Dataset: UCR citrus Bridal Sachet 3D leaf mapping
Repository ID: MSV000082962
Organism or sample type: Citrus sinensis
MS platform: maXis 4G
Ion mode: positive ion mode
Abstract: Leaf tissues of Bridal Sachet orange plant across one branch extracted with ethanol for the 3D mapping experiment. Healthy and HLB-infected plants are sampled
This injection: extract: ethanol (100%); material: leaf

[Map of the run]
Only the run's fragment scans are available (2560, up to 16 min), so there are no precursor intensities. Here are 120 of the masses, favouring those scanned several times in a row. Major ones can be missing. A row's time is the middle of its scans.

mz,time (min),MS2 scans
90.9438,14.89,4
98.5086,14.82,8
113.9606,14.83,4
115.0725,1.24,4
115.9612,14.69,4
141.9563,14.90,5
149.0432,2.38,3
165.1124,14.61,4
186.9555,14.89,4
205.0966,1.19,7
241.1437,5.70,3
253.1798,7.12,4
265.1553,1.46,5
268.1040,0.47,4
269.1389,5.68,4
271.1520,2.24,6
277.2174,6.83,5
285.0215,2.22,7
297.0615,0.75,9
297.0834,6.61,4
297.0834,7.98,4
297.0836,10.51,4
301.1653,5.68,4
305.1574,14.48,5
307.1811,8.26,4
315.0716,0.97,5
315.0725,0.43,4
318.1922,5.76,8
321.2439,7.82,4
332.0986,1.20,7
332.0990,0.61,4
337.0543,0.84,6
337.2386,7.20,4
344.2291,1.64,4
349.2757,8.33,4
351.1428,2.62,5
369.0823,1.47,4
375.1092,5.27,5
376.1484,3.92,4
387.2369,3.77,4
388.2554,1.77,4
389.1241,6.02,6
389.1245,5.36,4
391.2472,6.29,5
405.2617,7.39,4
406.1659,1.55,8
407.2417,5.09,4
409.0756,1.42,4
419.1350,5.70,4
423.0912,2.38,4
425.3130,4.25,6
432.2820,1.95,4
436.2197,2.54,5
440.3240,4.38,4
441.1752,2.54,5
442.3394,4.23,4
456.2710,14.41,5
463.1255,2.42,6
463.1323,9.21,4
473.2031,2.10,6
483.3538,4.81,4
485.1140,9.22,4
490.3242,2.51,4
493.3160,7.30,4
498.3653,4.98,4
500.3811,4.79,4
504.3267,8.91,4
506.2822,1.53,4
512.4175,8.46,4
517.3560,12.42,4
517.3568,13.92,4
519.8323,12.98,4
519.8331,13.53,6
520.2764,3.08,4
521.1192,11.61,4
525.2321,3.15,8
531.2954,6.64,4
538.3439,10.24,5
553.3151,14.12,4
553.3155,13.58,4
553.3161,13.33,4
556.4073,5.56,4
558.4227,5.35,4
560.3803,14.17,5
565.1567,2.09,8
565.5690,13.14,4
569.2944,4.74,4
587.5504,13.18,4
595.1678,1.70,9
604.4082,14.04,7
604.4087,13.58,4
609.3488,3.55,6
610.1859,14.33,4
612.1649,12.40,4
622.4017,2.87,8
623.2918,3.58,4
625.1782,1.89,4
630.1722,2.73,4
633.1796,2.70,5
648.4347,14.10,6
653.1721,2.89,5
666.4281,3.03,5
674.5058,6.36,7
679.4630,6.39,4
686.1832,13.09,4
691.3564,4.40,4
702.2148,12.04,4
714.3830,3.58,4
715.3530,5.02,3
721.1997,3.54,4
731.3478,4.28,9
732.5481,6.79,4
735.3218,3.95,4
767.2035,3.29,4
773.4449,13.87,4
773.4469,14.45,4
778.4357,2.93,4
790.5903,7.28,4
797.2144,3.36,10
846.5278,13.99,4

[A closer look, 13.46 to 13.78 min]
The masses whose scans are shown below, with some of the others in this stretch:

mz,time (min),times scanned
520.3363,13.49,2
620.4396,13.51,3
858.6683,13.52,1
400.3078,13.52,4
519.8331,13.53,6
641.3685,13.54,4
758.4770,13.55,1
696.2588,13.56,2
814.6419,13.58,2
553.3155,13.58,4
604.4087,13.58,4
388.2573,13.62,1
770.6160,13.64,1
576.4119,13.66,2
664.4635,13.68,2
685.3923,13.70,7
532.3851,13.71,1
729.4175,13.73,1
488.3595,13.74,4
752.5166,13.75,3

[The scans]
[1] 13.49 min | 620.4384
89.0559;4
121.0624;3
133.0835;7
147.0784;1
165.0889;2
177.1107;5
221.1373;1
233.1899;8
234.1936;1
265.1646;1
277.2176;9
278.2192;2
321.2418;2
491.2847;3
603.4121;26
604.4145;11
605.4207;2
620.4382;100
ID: Tentatively Igepal CA, CC(C)(C)CC(C)(C)c1ccc(OCCOCCOCCOCCOCCOCCOCCOCCOCCO)cc1 (C32H58O10, [M+NH4]+). Estimated probability 0.60. Class: Benzene and substituted derivatives.
Structure candidates for C32H58O10 [M+NH4]+, most likely first:
  Igepal CA, CC(C)(C)CC(C)(C)c1ccc(OCCOCCOCCOCCOCCOCCOCCOCCOCCO)cc1: 60%
  CCCCCCCCc1ccc(OCCOCCOCCOCCOCCOCCOCCOCCOCCO)cc1: 13%
  none of these: 27%
Peaks:
  147.0784 C10H11O+
  165.0889 C10H13O2+
  177.1107 C8H17O4+
  221.1373 C10H21O5+
  233.1899 C16H25O+
  265.1646 C12H25O6+
  277.2176 C18H29O2+
  321.2418 C20H33O3+
  491.2847 C24H43O10+
  603.4121 C32H59O10+
  620.4382 precursor

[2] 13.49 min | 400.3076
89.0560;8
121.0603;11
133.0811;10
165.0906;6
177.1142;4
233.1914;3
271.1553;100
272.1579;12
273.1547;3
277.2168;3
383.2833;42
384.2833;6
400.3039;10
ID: Tentatively Triton X-45(n=4), CC(C)(C)CC(C)(C)c1ccc(OCCOCCOCCOCCO)cc1 (C22H38O5, [M+NH4]+). A better scan would help confirm this. Estimated probability 0.52.
Structure candidates for C22H38O5 [M+NH4]+, most likely first:
  Triton X-45(n=4), CC(C)(C)CC(C)(C)c1ccc(OCCOCCOCCOCCO)cc1: 52%
  none of these: 48%
Peaks:
  165.0906 C10H13O2+
  271.1553 C14H23O5+
  400.3039 precursor

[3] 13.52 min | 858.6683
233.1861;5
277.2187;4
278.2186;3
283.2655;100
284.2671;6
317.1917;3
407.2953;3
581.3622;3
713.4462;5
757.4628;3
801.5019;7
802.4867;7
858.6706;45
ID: Ion formula C48H92NO11+; adduct and structure open. A better scan would help confirm this.

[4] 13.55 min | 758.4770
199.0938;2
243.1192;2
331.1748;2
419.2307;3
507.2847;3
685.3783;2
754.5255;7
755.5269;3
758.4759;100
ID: Ion formula C32H72NO18+; adduct and structure open. This ion alone may not settle the call.

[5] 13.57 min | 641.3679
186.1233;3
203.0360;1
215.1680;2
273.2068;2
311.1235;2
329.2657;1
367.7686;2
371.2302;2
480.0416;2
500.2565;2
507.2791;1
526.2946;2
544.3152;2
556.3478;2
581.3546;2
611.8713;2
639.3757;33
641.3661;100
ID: Ion formula C32H58KO10+; adduct and structure open. This ion alone may not settle the call.

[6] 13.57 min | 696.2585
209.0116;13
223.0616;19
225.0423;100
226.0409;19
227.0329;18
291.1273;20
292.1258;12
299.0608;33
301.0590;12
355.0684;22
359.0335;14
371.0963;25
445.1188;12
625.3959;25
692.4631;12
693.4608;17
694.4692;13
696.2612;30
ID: Reads as siloxane background ion. Estimated probability 0.95.

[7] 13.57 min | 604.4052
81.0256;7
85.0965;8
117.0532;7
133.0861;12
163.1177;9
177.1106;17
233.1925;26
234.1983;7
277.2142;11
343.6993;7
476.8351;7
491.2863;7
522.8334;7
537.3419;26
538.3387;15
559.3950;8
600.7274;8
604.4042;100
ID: Best ion formula, uncertain: C28H62NO10S+. This spectrum alone may not be enough to confirm it.

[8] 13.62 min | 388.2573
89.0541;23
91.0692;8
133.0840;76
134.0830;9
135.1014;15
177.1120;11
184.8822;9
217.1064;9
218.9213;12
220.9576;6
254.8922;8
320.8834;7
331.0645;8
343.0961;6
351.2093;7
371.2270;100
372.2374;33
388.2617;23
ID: [M+NH4]+ of C16H34O9, probably Octaethylene glycol, OCCOCCOCCOCCOCCOCCOCCOCCO. A better scan would help confirm this. Estimated probability 0.80.
Structure candidates for C16H34O9 [M+NH4]+, most likely first:
  Octaethylene glycol, OCCOCCOCCOCCOCCOCCOCCOCCO: 80%
  none of these: 20%
Peaks:
  133.0840 C6H13O3+ from *CCOCCOCCO
  135.1014 C6H15O3+ from *CCOCCOCCO
  177.1120 C8H17O4+ from *CCOCCOCCOCCO
  371.2270 C16H35O9+

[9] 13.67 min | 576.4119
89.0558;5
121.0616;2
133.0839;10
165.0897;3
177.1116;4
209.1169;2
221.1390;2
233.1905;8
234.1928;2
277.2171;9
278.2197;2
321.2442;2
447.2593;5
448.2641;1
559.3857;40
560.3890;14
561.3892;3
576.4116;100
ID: [M+NH4]+ of C30H54O9, probably Anapoe-X-114, CC(C)(C)CC(C)(C)c1ccc(OCCOCCOCCOCCOCCOCCOCCOCCO)cc1. Estimated probability 0.75. Class: Benzene and substituted derivatives.
Structure candidates for C30H54O9 [M+NH4]+, most likely first:
  Anapoe-X-114, CC(C)(C)CC(C)(C)c1ccc(OCCOCCOCCOCCOCCOCCOCCOCCO)cc1: 75%
  CCCCCCCCc1ccc(OCCOCCOCCOCCOCCOCCOCCOCCO)cc1: 4%
  none of these: 21%
Peaks:
  133.0839 C6H13O3+ from *CCOCCOCCO
  165.0897 C10H13O2+
  177.1116 C8H17O4+ from *CCOCCOCCOCCO
  209.1169 C12H17O3+
  233.1905 C16H25O+ from *CCOc1ccc(C(C)(C)CC(C)(C)C)cc1
  277.2171 C18H29O2+ from *CCOCCOc1ccc(C(C)(C)CC(C)(C)C)cc1
  447.2593 C22H39O9+ from *c1ccc(OCCOCCOCCOCCOCCOCCOCCOCCO)cc1
  559.3857 C30H55O9+
  576.4116 precursor

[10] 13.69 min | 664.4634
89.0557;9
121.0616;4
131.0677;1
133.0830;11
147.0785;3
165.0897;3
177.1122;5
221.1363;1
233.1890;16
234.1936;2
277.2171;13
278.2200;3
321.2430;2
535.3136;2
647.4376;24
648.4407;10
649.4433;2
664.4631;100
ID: Tentatively Oxtoxynol-10, CC(C)(C)CC(C)(C)c1ccc(OCCOCCOCCOCCOCCOCCOCCOCCOCCOCCO)cc1 (C34H62O11, [M+NH4]+). Estimated probability 0.60. Class: Benzene and substituted derivatives.
Structure candidates for C34H62O11 [M+NH4]+, most likely first:
  Oxtoxynol-10, CC(C)(C)CC(C)(C)c1ccc(OCCOCCOCCOCCOCCOCCOCCOCCOCCOCCO)cc1: 60%
  CCCCCCCCc1ccc(OCCOCCOCCOCCOCCOCCOCCOCCOCCOCCO)cc1: 10%
  CCCCCC(C)(C)c1ccc(OCCOCCOCCOCCOCCOCCOCCOCCOCCOCCO)cc1: 4%
  none of these: 26%
Peaks:
  147.0785 C10H11O+
  165.0897 C10H13O2+
  177.1122 C8H17O4+
  221.1363 C10H21O5+
  233.1890 C16H25O+
  277.2171 C18H29O2+
  321.2430 C20H33O3+
  535.3136 C26H47O11+
  647.4376 C34H63O11+
  664.4631 precursor

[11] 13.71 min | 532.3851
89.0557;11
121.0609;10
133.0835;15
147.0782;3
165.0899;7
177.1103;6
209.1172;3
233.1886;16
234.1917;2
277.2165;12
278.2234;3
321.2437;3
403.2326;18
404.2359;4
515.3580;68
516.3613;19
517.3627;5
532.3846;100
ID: [M+NH4]+ of C28H50O8, probably CC(C)(C)CC(C)(C)c1ccc(OCCOCCOCCOCCOCCOCCOCCO)cc1. Estimated probability 0.76.
Structure candidates for C28H50O8 [M+NH4]+, most likely first:
  CC(C)(C)CC(C)(C)c1ccc(OCCOCCOCCOCCOCCOCCOCCO)cc1: 76%
  CCCCCC(C)(C)c1ccc(OCCOCCOCCOCCOCCOCCOCCO)cc1: 4%
  none of these: 20%
Peaks:
  165.0899 C10H13O2+
  209.1172 C12H17O3+
  233.1886 C16H25O+ from *CCOc1ccc(C(C)(C)CC(C)(C)C)cc1
  277.2165 C18H29O2+ from *CCOCCOc1ccc(C(C)(C)CC(C)(C)C)cc1
  403.2326 C20H35O8+ from *c1ccc(OCCOCCOCCOCCOCCOCCOCCO)cc1
  515.3580 C28H51O8+
  532.3846 precursor

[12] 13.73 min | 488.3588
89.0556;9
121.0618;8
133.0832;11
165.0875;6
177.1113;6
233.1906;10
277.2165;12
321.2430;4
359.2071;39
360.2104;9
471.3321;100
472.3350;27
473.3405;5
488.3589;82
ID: [M+NH4]+ of C26H46O7, probably CC(C)(C)CC(C)(C)c1ccc(OCCOCCOCCOCCOCCOCCO)cc1. Estimated probability 0.77. Class: Benzene and substituted derivatives.
Structure candidates for C26H46O7 [M+NH4]+, most likely first:
  CC(C)(C)CC(C)(C)c1ccc(OCCOCCOCCOCCOCCOCCO)cc1: 77%
  none of these: 23%
Peaks:
  233.1906 C16H25O+ from *CCOc1ccc(C(C)(C)CC(C)(C)C)cc1
  359.2071 C18H31O7+ from *c1ccc(OCCOCCOCCOCCOCCOCCO)cc1
  471.3321 C26H47O7+
  488.3589 precursor

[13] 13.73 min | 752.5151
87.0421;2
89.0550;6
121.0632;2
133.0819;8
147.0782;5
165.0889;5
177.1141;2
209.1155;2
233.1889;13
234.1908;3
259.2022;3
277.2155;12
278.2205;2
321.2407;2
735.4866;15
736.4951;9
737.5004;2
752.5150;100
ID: Tentatively CC(C)(C)CC(C)(C)c1ccc(OCCOCCOCCOCCOCCOCCOCCOCCOCCOCCOCCOCCO)cc1 or a related isomer (C38H70O13, [M+NH4]+). Estimated probability 0.52.
Structure candidates for C38H70O13 [M+NH4]+, most likely first:
  CC(C)(C)CC(C)(C)c1ccc(OCCOCCOCCOCCOCCOCCOCCOCCOCCOCCOCCOCCO)cc1: 47%
  CCCCCCCCc1ccc(OCCOCCOCCOCCOCCOCCOCCOCCOCCOCCOCCOCCO)cc1: 12%
  none of these: 41%
Peaks:
  121.0632 C8H9O+
  165.0889 C10H13O2+
  209.1155 C12H17O3+
  233.1889 C16H25O+
  259.2022 C18H27O+
  277.2155 C18H29O2+
  321.2407 C20H33O3+
  735.4866 C38H71O13+
  752.5150 precursor

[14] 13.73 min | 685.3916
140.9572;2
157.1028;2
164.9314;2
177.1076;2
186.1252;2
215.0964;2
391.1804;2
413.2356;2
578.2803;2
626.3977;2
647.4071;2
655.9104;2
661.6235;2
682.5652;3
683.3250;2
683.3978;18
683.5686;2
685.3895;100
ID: Ion formula C34H62KO11+; adduct and structure open. This ion alone may not settle the call.

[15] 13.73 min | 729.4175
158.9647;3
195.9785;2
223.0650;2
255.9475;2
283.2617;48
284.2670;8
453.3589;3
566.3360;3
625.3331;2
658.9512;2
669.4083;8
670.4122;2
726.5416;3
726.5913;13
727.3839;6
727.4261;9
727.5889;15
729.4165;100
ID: Ion formula C36H66KO12+; adduct and structure open. This ion alone may not settle the call.

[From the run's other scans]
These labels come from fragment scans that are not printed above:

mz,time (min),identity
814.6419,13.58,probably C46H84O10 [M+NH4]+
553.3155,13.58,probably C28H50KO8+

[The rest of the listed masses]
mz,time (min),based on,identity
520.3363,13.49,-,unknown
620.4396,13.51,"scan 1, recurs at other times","tentatively Igepal CA, C32H58O10 [M+NH4]+, usually a lab contaminant (perhaps background, or a peak's tail)"
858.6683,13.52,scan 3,probably C48H92NO11+
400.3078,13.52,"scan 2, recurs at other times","tentatively Triton X-45(n=4), C22H38O5 [M+NH4]+, usually a lab contaminant (perhaps background, or a peak's tail)"
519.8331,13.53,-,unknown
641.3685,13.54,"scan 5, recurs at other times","probably C32H58KO10+ (perhaps background, or a peak's tail)"
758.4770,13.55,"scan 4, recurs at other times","probably C32H72NO18+ (perhaps background, or a peak's tail)"
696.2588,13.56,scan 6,probably a siloxane background ion
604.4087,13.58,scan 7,tentatively C28H62NO10S+
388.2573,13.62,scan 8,"likely Octaethylene glycol, C16H34O9 [M+NH4]+, usually a lab contaminant"
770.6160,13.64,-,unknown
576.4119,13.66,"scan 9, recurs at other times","likely Anapoe-X-114, C30H54O9 [M+NH4]+, usually a lab contaminant (perhaps background, or a peak's tail)"
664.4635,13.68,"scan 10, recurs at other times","tentatively Oxtoxynol-10, C34H62O11 [M+NH4]+, usually a lab contaminant (perhaps background, or a peak's tail)"
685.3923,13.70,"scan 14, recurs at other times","probably C34H62KO11+ (perhaps background, or a peak's tail)"
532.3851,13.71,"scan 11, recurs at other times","likely CC(C)(C)CC(C)(C)c1ccc(OCCOCCOCCOCCOCCOCCOCCO)cc1, C28H50O8 [M+NH4]+, usually a lab contaminant (perhaps background, or a peak's tail)"
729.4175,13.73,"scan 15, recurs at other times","probably C36H66KO12+ (perhaps background, or a peak's tail)"
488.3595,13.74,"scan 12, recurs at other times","likely CC(C)(C)CC(C)(C)c1ccc(OCCOCCOCCOCCOCCOCCO)cc1, C26H46O7 [M+NH4]+, usually a lab contaminant (perhaps background, or a peak's tail)"
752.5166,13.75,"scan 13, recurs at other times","tentatively CC(C)(C)CC(C)(C)c1ccc(OCCOCCOCCOCCOCCOCCOCCOCCOCCOCCOCCOCCO)cc1 or an isomer, C38H70O13 [M+NH4]+, usually a lab contaminant (perhaps background, or a peak's tail)"